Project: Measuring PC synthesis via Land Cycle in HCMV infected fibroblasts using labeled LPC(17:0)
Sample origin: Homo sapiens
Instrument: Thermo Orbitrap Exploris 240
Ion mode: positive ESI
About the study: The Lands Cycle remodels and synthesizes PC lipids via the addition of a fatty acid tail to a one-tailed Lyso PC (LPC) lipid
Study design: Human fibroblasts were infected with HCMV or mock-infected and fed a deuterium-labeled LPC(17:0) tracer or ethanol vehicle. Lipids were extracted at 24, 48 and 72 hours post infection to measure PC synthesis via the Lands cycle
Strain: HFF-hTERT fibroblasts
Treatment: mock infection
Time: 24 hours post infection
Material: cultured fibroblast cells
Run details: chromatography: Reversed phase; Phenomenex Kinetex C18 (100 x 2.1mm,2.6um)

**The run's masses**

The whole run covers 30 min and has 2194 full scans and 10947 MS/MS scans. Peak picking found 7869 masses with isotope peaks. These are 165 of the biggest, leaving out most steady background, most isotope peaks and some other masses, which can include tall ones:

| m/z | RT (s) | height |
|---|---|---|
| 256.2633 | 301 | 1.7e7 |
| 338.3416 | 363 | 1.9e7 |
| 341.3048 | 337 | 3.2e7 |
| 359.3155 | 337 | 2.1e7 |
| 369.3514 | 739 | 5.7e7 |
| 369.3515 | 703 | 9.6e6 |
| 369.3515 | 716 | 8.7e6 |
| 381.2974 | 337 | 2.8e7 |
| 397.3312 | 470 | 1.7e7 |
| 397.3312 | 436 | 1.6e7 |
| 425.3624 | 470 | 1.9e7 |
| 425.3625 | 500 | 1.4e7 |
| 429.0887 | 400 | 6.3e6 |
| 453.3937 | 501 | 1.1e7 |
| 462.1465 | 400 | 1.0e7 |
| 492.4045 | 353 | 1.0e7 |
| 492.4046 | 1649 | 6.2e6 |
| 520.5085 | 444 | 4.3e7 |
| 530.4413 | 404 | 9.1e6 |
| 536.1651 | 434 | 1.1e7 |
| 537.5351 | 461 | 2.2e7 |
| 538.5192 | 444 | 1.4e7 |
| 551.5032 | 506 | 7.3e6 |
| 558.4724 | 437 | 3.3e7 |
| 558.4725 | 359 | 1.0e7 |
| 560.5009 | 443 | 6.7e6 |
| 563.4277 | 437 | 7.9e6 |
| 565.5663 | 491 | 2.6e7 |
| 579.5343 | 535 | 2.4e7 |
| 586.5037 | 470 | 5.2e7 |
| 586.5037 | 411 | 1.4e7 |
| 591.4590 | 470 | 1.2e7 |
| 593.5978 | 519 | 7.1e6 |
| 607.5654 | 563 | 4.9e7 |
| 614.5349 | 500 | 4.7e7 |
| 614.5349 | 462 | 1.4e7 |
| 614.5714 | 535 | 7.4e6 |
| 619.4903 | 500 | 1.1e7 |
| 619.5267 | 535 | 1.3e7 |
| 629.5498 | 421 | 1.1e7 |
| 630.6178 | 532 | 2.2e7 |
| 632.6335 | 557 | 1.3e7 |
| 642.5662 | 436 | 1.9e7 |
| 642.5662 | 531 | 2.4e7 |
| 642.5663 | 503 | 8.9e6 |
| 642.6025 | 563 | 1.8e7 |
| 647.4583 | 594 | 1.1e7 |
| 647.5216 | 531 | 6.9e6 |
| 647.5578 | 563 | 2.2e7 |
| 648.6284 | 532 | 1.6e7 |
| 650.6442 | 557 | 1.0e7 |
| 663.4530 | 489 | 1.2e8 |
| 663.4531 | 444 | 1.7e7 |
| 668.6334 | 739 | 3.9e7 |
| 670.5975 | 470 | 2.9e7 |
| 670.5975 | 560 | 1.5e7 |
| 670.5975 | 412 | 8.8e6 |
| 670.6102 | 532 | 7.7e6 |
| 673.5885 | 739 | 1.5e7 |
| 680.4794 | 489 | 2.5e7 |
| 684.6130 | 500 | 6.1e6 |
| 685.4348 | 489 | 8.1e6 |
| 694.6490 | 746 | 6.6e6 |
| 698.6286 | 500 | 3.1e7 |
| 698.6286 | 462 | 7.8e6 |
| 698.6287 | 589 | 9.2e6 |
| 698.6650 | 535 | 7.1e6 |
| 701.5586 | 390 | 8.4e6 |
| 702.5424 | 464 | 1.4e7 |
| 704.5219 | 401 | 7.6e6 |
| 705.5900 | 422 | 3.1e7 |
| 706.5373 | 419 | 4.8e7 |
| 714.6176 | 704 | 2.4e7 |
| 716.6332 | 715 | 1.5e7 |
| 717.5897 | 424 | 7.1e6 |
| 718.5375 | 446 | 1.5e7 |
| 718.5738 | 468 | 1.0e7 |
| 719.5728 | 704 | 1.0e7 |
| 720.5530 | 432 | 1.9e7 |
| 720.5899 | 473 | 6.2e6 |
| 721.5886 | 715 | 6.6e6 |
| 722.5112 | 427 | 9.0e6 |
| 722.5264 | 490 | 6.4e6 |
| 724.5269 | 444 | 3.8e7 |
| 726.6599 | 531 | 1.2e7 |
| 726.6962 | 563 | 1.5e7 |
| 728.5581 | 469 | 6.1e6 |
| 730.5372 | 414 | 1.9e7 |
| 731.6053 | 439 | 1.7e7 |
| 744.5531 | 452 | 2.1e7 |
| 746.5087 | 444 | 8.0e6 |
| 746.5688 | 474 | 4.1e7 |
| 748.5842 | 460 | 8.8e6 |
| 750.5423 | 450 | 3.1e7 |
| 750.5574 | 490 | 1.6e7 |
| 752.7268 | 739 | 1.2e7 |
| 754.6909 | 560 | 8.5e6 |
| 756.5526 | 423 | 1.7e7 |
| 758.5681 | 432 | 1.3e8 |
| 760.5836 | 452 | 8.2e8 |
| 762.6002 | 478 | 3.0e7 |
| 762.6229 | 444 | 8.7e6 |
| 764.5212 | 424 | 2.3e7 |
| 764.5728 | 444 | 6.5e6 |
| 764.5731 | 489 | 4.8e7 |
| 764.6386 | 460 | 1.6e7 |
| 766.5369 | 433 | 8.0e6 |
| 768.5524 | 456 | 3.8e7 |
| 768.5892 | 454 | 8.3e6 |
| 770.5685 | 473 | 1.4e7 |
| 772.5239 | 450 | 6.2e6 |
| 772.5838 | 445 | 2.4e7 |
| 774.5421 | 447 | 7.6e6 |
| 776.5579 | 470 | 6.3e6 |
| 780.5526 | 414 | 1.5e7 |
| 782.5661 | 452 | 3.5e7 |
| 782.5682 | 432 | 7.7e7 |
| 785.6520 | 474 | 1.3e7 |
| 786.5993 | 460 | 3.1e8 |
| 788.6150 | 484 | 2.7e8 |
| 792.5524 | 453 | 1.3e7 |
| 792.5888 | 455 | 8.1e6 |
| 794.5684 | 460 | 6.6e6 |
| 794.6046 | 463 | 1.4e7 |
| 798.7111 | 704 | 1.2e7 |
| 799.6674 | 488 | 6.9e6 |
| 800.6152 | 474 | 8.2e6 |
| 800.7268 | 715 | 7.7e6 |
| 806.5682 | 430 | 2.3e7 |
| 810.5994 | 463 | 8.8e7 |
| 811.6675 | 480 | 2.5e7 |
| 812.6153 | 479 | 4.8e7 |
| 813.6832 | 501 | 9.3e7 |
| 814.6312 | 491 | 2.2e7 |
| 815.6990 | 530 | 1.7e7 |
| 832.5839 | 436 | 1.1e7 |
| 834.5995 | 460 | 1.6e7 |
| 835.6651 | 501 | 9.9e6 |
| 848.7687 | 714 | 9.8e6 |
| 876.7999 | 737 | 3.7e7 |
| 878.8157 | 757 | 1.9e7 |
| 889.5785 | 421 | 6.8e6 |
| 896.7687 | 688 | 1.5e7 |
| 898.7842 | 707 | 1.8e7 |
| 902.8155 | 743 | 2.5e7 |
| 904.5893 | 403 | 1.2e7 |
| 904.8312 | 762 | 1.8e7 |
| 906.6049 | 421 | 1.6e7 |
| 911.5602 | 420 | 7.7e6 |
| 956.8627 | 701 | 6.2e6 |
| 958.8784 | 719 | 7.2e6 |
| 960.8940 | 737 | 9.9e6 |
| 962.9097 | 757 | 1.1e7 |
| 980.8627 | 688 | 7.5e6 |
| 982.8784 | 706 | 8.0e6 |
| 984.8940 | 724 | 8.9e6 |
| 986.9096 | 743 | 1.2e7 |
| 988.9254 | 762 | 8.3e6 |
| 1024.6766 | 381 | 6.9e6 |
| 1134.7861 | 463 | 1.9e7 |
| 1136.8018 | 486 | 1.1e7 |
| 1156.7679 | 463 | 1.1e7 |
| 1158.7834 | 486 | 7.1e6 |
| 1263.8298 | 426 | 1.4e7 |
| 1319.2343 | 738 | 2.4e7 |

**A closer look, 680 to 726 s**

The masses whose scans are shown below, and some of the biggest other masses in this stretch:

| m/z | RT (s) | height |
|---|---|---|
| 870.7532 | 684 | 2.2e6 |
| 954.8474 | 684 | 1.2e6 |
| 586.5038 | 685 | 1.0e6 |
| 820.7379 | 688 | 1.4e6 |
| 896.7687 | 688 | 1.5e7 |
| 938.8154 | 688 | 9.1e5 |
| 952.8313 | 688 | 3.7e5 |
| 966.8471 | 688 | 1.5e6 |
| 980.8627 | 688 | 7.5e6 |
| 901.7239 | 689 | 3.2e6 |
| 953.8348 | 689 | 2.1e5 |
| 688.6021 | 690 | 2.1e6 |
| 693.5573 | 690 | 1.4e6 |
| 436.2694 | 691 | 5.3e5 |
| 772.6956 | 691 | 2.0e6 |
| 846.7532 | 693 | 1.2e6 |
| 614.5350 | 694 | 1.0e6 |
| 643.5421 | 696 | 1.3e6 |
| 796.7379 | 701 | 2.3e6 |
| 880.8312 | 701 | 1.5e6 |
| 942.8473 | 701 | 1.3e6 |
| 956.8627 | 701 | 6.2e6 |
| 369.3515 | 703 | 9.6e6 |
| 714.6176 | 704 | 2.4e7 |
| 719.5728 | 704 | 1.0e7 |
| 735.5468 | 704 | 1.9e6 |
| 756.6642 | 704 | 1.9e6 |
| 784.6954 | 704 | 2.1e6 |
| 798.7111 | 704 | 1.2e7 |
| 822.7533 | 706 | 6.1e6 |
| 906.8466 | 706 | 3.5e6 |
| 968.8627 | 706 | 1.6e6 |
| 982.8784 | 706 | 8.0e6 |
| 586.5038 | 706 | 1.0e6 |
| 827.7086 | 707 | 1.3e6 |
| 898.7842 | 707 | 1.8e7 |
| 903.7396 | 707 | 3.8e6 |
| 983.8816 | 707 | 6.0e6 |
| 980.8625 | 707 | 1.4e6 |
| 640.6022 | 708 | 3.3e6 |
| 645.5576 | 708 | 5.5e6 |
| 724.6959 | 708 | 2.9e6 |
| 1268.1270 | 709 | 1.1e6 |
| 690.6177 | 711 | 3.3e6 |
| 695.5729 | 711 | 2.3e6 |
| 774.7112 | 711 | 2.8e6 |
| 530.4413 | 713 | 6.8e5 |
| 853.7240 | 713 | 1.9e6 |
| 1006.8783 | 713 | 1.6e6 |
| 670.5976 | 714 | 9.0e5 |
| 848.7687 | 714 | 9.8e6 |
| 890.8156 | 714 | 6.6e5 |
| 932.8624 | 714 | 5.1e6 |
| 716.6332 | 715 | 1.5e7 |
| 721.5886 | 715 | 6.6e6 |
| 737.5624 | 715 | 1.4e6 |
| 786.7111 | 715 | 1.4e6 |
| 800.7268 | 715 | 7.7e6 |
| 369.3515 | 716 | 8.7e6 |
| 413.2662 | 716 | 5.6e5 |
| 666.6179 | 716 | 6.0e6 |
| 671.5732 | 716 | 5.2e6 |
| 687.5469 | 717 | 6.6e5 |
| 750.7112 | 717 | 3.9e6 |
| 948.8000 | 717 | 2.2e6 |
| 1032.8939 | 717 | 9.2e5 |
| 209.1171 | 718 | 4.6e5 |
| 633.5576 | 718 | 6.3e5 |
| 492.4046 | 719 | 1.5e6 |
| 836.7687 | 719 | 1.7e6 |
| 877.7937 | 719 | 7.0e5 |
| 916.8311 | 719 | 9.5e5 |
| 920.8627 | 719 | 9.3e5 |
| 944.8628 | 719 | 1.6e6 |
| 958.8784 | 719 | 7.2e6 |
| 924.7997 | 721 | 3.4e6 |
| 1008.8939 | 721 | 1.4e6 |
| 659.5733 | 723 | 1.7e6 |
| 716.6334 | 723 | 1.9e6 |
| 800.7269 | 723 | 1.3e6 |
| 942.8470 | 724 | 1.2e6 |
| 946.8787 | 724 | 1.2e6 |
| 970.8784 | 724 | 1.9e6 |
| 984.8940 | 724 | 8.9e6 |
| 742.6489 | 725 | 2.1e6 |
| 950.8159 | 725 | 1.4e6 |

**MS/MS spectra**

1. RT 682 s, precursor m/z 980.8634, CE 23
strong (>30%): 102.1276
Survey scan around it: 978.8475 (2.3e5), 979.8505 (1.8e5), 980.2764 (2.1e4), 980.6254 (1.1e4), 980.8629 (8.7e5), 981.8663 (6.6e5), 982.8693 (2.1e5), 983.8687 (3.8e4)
Ion formula probably C63H114NO6+. (p = 0.72)

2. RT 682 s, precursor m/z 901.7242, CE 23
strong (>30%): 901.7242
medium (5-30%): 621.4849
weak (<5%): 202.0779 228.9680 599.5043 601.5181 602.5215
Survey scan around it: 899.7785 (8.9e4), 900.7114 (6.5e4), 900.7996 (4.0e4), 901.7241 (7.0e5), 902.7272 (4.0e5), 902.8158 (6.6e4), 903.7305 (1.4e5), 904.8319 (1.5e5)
Ion formula probably C57H98NaO6+.
Annotated peaks: 202.0779 C16H10+•; 599.5043 C39H67O4+; 621.4849 C39H66NaO4+; 901.7242 precursor

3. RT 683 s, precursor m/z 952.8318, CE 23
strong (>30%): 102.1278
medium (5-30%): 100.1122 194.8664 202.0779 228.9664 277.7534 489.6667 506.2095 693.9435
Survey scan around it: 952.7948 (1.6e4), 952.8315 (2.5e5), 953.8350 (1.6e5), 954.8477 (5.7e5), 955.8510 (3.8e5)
Ion formula probably C61H110NO6+. (p = 0.82).
Annotated peaks: 202.0779 C16H10+•

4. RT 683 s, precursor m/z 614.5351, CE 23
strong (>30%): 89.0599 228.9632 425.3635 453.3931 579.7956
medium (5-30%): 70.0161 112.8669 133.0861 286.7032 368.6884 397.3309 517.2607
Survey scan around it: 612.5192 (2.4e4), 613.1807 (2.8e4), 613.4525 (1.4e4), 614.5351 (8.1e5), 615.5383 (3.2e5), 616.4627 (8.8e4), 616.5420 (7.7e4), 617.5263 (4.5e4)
Likely formula C36H68O6 ([M+NH4]+, ion C36H72NO6+). (p = 0.81). Class: Glycerolipids.
Annotated peaks: 397.3309 C24H45O4+; 425.3635 C26H49O4+; 453.3931 C28H53O4+

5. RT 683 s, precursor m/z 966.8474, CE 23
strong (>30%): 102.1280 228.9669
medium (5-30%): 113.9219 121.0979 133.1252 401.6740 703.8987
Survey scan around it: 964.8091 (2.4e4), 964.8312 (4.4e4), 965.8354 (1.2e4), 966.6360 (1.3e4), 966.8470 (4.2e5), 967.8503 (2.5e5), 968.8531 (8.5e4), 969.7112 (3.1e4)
Ion formula probably C62H112NO6+. Much of the strong signal is not assigned to this ion.

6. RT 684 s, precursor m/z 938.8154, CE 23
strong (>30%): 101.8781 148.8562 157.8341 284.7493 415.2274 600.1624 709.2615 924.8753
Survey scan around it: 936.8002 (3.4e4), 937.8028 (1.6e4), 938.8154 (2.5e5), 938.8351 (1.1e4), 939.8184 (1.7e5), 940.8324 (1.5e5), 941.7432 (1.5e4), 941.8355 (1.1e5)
Ion formula probably C60H108NO6+. Much of the strong signal is not assigned to this ion.

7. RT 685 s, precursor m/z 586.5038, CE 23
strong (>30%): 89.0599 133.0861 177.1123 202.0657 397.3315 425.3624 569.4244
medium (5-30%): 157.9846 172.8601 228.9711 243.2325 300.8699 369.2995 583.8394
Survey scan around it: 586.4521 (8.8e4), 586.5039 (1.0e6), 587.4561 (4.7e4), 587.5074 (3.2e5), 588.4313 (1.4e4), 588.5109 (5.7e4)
Ion formula probably C34H68NO6+.
Annotated peaks: 243.2325 C15H31O2+; 369.2995 C22H41O4+; 397.3315 C24H45O4+; 425.3624 C26H49O4+

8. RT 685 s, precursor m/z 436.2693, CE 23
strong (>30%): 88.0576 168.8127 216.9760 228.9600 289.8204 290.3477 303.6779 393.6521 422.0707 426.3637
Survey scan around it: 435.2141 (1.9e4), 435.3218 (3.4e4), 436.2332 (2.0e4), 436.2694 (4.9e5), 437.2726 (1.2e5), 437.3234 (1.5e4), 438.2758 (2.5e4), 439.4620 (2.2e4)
Ion formula probably C24H38NO6+. This scan alone may not settle the call. Much of the strong signal is not assigned to this ion.

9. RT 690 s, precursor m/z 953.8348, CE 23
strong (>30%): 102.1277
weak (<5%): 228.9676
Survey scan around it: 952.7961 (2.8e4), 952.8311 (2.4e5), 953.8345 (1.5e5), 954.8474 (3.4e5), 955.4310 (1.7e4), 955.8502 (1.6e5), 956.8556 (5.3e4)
Ion formula probably C61H110NO6+. What was isolated is the M+1 isotope of that ion. (p = 0.81)

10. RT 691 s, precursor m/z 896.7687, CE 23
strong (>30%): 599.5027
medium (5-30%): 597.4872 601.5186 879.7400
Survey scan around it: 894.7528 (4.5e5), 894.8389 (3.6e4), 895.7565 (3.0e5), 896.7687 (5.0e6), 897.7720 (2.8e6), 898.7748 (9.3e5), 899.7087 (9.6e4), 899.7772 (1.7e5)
Lipid: TG 54:6 (C57H98O6, [M+NH4]+). Sum composition; the individual chains are not resolved.
Annotated peaks: 597.4872 C39H65O4+; 599.5027 C39H67O4+; 601.5186 C39H69O4+

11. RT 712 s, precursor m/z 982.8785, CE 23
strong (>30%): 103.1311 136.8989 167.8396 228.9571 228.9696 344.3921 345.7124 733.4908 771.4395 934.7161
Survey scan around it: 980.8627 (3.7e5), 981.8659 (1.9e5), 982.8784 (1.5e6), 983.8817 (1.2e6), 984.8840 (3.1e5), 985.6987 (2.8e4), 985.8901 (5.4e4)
Ion formula probably C63H116NO6+. Much of the strong signal is not assigned to this ion.

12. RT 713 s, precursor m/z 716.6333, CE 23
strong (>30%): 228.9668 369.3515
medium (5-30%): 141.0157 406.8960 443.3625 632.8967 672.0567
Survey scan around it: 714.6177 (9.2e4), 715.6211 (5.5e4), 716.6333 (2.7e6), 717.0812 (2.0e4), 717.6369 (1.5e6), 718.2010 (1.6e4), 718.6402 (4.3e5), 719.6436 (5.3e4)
CE 22:5, C49H78O2, [M+NH4]+; cholesteryl ester by its class-specific fragments. The chain is known only by its carbons and double bonds.
Annotated peaks: 369.3515 C27H45+

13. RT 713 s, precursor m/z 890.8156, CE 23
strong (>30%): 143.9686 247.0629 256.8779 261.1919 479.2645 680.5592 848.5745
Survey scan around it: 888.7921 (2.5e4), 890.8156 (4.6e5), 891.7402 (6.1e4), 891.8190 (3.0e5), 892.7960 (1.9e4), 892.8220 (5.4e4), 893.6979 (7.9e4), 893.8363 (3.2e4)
Ion formula probably C56H108NO6+.

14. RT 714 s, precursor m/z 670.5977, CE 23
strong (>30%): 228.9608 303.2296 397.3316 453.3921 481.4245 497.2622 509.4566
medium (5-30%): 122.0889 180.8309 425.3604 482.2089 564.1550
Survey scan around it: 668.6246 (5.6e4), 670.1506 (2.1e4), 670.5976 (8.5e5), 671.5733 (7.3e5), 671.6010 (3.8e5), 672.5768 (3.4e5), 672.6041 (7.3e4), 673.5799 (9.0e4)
Likely formula C40H76O6 ([M+NH4]+, ion C40H80NO6+).

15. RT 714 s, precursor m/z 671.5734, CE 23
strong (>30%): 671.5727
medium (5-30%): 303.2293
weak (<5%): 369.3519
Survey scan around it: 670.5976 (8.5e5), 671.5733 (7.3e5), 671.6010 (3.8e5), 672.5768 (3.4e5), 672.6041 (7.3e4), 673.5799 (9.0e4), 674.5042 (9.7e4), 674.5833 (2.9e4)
Probably CE 18:2, C45H76O2, as [M+Na]+. (p = 0.74).
Annotated peaks: 303.2293 C18H32NaO2+; 369.3519 C27H45+; 671.5727 precursor

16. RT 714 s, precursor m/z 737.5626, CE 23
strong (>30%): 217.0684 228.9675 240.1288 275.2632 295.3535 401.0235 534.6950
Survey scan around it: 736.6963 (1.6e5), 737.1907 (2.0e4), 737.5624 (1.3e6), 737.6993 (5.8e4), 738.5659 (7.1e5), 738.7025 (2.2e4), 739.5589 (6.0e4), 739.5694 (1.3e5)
Elutes with scan 12, and the two masses fit one molecule, C49H78O2, as [M+NH4]+ there and [M+K]+ here. So this ion is probably C49H78KO2+.

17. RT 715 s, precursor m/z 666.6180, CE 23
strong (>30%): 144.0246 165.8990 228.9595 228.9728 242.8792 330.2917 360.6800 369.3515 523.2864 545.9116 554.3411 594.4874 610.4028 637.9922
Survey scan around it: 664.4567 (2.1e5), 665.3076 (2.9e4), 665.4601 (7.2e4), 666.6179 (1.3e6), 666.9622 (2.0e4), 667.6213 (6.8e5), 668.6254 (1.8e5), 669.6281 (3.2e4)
Appears at about the same time as scan 15, and together they fit one molecule, C45H76O2, as [M+Na]+ there and [M+NH4]+ here. Lipid: CE 18:2 (C45H76O2, [M+NH4]+).
Annotated peaks: 330.2917 C23H38O+•; 369.3515 C27H45+

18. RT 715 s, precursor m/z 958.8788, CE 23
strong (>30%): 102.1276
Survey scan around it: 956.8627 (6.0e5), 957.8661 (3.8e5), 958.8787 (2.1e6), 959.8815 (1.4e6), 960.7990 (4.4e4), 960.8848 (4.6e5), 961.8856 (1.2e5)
Ion formula probably C61H116NO6+. (p = 0.67)

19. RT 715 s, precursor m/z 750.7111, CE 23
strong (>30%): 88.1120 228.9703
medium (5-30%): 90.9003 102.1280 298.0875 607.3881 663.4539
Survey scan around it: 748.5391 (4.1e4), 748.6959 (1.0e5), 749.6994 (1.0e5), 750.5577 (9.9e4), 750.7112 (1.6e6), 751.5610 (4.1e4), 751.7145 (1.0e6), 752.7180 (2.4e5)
Ion formula probably C51H92NO2+. (p = 0.77)

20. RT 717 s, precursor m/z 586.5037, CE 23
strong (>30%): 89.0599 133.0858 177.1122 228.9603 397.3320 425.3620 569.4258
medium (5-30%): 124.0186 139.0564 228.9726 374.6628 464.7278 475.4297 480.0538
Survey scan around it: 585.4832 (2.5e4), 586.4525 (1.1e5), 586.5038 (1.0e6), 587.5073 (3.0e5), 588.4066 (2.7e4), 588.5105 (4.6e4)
Ion formula probably C34H68NO6+.
Annotated peaks: 397.3320 C24H45O4+; 425.3620 C26H49O4+

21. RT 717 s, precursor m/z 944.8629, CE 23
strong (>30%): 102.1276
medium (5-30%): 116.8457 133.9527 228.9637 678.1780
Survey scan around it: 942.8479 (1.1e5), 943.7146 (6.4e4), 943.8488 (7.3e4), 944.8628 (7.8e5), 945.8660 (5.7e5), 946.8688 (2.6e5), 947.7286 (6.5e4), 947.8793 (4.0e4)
Ion formula probably C60H114NO6+. (p = 0.84)

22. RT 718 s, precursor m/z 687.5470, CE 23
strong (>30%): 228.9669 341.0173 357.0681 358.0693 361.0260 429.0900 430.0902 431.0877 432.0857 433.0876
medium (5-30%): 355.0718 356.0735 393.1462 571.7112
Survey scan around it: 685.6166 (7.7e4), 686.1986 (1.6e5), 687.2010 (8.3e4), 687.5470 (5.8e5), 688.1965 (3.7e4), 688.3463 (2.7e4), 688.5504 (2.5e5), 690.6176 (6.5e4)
Elutes with scan 15, and together they fit one molecule, C45H76O2, as [M+Na]+ there and [M+K]+ here. The ion is then C45H76KO2+.

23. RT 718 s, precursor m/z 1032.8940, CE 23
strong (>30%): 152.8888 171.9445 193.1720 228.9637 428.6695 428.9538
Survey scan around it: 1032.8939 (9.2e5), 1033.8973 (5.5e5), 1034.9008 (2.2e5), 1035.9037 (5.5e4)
Ion formula probably C67H118NO6+. Much of the strong signal is not assigned to this ion.

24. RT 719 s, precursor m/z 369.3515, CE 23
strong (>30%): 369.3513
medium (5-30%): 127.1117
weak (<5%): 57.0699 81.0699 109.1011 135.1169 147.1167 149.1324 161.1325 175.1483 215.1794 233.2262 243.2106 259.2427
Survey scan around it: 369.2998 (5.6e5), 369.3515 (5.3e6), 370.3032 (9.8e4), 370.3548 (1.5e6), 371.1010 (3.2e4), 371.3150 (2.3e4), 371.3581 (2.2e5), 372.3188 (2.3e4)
Elutes with scan 12, which has this ion among its fragments, so it may be a piece broken off in the ion source. From this scan alone: Composition C27H45+; not identified further. (p = 1.00).
Annotated peaks: 57.0699 C4H9+; 81.0699 C6H9+; 109.1011 C8H13+; 135.1169 C10H15+; 147.1167 C11H15+; 149.1324 C11H17+; 161.1325 C12H17+; 175.1483 C13H19+; 215.1794 C16H23+; 233.2262 C17H29+; 243.2106 C18H27+; 259.2427 C19H31+; 369.3513 precursor

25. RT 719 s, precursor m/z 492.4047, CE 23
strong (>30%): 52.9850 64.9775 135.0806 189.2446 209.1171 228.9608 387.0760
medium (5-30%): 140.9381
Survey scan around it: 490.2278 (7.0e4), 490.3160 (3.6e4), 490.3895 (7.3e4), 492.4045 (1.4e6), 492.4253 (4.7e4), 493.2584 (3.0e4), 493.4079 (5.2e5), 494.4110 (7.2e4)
Ion formula probably C30H54NO4+. This scan alone may not settle the call. Much of the strong signal is not assigned to this ion.

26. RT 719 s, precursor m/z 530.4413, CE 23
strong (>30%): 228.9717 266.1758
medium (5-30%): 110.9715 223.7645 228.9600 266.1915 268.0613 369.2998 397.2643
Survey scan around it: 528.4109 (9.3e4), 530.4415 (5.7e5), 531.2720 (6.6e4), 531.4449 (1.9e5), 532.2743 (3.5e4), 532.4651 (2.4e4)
Ion formula probably C30H60NO6+.

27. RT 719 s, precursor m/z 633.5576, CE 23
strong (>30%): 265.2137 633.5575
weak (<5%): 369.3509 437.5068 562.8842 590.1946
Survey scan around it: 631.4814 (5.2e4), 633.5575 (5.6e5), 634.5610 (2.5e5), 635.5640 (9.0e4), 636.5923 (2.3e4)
Candidate ion formulas, none certain: C42H74NaO2+ 0.16.

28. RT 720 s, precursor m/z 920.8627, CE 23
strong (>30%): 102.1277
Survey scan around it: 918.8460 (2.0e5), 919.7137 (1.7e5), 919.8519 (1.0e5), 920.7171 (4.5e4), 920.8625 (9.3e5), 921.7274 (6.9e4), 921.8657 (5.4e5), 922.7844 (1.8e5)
Composition C58H114NO6+; not identified further. This scan alone may not settle the call. (p = 0.95)

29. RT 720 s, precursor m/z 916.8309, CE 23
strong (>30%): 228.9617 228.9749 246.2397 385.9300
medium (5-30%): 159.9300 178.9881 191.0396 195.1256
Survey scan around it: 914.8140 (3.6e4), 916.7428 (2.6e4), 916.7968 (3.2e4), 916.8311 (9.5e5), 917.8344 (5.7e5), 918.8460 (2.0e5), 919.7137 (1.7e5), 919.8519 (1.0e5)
Ion formula probably C58H110NO6+. This scan alone may not settle the call.

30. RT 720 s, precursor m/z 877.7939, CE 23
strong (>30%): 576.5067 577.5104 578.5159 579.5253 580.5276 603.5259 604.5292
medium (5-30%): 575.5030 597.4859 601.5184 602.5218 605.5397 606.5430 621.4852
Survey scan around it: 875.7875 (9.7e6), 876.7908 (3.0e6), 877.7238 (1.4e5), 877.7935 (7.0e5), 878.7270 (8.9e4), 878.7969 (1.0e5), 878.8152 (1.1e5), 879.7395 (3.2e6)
Ion formula probably C54H105N2O6+. Another ion of the same compound would help confirm this.

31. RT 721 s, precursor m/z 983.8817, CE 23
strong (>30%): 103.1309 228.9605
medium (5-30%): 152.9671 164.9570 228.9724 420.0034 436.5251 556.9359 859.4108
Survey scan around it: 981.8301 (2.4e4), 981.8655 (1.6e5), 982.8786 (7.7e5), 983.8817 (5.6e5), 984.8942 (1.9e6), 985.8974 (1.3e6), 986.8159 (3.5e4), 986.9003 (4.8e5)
Ion formula probably C63H116NO6+. What was isolated is the M+1 isotope of that ion.

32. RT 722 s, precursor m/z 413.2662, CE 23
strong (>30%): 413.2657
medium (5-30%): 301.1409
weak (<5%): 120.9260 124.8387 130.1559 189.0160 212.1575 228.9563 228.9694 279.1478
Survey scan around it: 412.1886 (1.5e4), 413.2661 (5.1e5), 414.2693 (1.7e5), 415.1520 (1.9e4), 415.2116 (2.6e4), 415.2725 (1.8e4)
[M+Na]+ of C24H38O4; a weak lead is Dioctyl Phthalate, CCCCCCCCOC(=O)c1ccccc1C(=O)OCCCCCCCC or something close to it. (p = 0.55).
Annotated peaks: 189.0160 C8H6NaO4+; 301.1409 C16H22NaO4+; 413.2657 precursor

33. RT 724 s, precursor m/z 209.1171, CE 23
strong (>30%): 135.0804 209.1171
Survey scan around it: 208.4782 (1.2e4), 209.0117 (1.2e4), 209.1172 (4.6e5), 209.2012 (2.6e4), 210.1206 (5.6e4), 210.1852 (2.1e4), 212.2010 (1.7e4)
Likely formula C12H16O3 ([M+H]+, ion C12H17O3+). (p = 0.84).
Annotated peaks: 135.0804 C9H11O+; 209.1171 precursor

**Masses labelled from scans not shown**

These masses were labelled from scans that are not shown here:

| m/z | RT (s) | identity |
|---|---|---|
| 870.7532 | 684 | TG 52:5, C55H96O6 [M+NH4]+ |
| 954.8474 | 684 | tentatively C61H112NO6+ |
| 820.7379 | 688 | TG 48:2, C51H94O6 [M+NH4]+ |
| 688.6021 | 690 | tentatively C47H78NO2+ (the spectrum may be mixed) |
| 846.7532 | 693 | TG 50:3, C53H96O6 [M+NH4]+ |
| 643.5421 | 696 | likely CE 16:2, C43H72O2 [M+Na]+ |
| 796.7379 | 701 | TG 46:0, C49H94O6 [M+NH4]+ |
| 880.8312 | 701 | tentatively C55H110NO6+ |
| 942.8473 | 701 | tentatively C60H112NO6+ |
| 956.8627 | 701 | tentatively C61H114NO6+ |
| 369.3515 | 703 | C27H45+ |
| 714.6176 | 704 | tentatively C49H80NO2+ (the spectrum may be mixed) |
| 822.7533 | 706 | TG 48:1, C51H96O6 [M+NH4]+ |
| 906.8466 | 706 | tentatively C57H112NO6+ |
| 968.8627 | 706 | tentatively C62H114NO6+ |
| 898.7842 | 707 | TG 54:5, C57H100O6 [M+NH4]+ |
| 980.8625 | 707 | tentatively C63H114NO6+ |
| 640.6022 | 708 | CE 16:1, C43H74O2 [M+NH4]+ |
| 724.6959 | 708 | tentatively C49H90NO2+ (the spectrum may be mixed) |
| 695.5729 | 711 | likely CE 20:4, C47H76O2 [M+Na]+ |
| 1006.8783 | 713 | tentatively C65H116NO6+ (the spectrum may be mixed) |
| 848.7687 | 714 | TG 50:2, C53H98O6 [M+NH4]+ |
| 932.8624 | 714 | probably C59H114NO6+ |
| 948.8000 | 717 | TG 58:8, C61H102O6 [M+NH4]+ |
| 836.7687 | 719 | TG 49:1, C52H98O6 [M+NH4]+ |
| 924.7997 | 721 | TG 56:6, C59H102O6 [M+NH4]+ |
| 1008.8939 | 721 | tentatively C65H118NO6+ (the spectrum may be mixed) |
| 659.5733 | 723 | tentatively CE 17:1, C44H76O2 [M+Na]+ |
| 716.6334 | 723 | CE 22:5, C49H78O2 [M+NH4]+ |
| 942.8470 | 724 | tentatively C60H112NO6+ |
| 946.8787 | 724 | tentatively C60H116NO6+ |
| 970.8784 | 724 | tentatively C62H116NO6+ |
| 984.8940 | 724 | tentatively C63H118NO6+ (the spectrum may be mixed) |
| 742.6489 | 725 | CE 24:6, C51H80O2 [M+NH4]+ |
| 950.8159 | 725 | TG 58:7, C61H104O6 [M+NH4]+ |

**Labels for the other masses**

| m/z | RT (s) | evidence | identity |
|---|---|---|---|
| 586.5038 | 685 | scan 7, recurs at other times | tentatively C34H68NO6+ (perhaps background, or a peak's tail) |
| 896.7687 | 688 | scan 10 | TG 54:6, C57H98O6 [M+NH4]+ |
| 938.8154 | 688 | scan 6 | tentatively C60H108NO6+ (the spectrum may be mixed) |
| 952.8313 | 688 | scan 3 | tentatively C61H110NO6+ |
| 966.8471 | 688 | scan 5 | tentatively C62H112NO6+ (the spectrum may be mixed) |
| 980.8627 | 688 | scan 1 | tentatively C63H114NO6+ |
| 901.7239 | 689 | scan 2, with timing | probably [M+Na]+ of the molecule that gives 896.7687 (TG 54:6) |
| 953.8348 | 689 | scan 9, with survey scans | probably an isotope peak of 952.8313 |
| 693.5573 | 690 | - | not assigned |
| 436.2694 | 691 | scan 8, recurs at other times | tentatively C24H38NO6+ (the spectrum may be mixed) (perhaps background, or a peak's tail) |
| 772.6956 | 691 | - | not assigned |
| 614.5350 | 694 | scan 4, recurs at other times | probably C36H68O6 [M+NH4]+ (perhaps background, or a peak's tail) |
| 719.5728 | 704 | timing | probably [M+Na]+ of the molecule that gives 714.6176 (tentatively C49H76O2) |
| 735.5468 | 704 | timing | probably [M+K]+ of the molecule that gives 714.6176 (tentatively C49H76O2) |
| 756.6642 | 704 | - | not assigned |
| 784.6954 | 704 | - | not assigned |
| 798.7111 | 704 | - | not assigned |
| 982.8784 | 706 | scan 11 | tentatively C63H116NO6+ (the spectrum may be mixed) |
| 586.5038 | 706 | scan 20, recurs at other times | tentatively C34H68NO6+ (perhaps background, or a peak's tail) |
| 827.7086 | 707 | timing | probably [M+Na]+ of the molecule that gives 822.7533 (TG 48:1) |
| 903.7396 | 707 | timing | probably [M+Na]+ of the molecule that gives 898.7842 (TG 54:5) |
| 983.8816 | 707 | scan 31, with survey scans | probably an isotope peak of 982.8784 |
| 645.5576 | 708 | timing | probably [M+Na]+ of the molecule that gives 640.6022 (CE 16:1) |
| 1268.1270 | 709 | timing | probably [2M+Na]+ of the molecule that gives 640.6022 (CE 16:1) |
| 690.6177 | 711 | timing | probably [M+NH4]+ of the molecule that gives 695.5729 (likely CE 20:4) |
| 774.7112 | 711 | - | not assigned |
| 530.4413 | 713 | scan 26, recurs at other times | tentatively C30H60NO6+ (perhaps background, or a peak's tail) |
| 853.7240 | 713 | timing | probably [M+Na]+ of the molecule that gives 848.7687 (TG 50:2) |
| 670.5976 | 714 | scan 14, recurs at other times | probably C40H76O6 [M+NH4]+ (perhaps background, or a peak's tail) |
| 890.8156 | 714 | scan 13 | tentatively C56H108NO6+ |
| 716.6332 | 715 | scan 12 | CE 22:5, C49H78O2 [M+NH4]+ |
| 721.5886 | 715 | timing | probably [M+Na]+ of the molecule that gives 716.6332 (CE 22:5) |
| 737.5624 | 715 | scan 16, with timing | probably [M+K]+ of the molecule that gives 716.6332 (CE 22:5) |
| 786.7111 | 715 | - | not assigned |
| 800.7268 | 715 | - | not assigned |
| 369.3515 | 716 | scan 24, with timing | C27H45+, probably an in-source fragment of the molecule that gives 716.6332 (CE 22:5) |
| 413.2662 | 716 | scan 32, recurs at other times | tentatively Dioctyl Phthalate or an isomer, C24H38O4 [M+Na]+, usually a lab contaminant (perhaps background, or a peak's tail) |
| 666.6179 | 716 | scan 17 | CE 18:2, C45H76O2 [M+NH4]+ |
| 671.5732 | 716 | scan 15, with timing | probably [M+Na]+ of the molecule that gives 666.6179 (CE 18:2) |
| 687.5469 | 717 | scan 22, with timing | probably [M+K]+ of the molecule that gives 666.6179 (CE 18:2) |
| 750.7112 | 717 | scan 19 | tentatively C51H92NO2+ |
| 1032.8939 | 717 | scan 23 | tentatively C67H118NO6+ (the spectrum may be mixed) |
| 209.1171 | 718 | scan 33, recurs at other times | probably C12H16O3 [M+H]+ (perhaps background, or a peak's tail) |
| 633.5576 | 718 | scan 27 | not assigned |
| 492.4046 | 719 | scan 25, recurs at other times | tentatively C30H54NO4+ (the spectrum may be mixed) (perhaps background, or a peak's tail) |
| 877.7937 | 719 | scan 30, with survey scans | probably an isotope peak of 874.7843, and not the ion that its scan alone suggests |
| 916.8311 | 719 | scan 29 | tentatively C58H110NO6+ |
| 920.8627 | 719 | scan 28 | probably C58H114NO6+ |
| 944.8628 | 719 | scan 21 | tentatively C60H114NO6+ |
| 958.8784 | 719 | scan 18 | tentatively C61H116NO6+ |
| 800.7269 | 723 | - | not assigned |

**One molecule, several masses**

- At 688 s, 2 masses probably come from one molecule, TG 54:6 (C57H98O6): 896.7687 [M+NH4]+ and 901.7239 [M+Na]+.
- At 704 s, 3 masses probably come from one molecule, C49H76O2: 714.6176 [M+NH4]+, 719.5728 [M+Na]+ and 735.5468 [M+K]+.
- At 706 s, 2 masses probably come from one molecule, TG 48:1 (C51H96O6): 822.7533 [M+NH4]+ and 827.7086 [M+Na]+.
- At 707 s, 2 masses probably come from one molecule, TG 54:5 (C57H100O6): 898.7842 [M+NH4]+ and 903.7396 [M+Na]+.
- At 708 s, 3 masses probably come from one molecule, CE 16:1 (C43H74O2): 640.6022 [M+NH4]+, 645.5576 [M+Na]+ and 1268.1270 [2M+Na]+.
- At 711 s, 2 masses probably come from one molecule, likely CE 20:4 (C47H76O2): 695.5729 [M+Na]+ and 690.6177 [M+NH4]+.
- At 714 s, 2 masses probably come from one molecule, TG 50:2 (C53H98O6): 848.7687 [M+NH4]+ and 853.7240 [M+Na]+.
- At 715 s, 4 masses probably come from one molecule, CE 22:5 (C49H78O2): 716.6332 [M+NH4]+, 721.5886 [M+Na]+, 737.5624 [M+K]+ and 369.3515 fragment.
- At 716 s, 3 masses probably come from one molecule, CE 18:2 (C45H76O2): 666.6179 [M+NH4]+, 671.5732 [M+Na]+ and 687.5469 [M+K]+.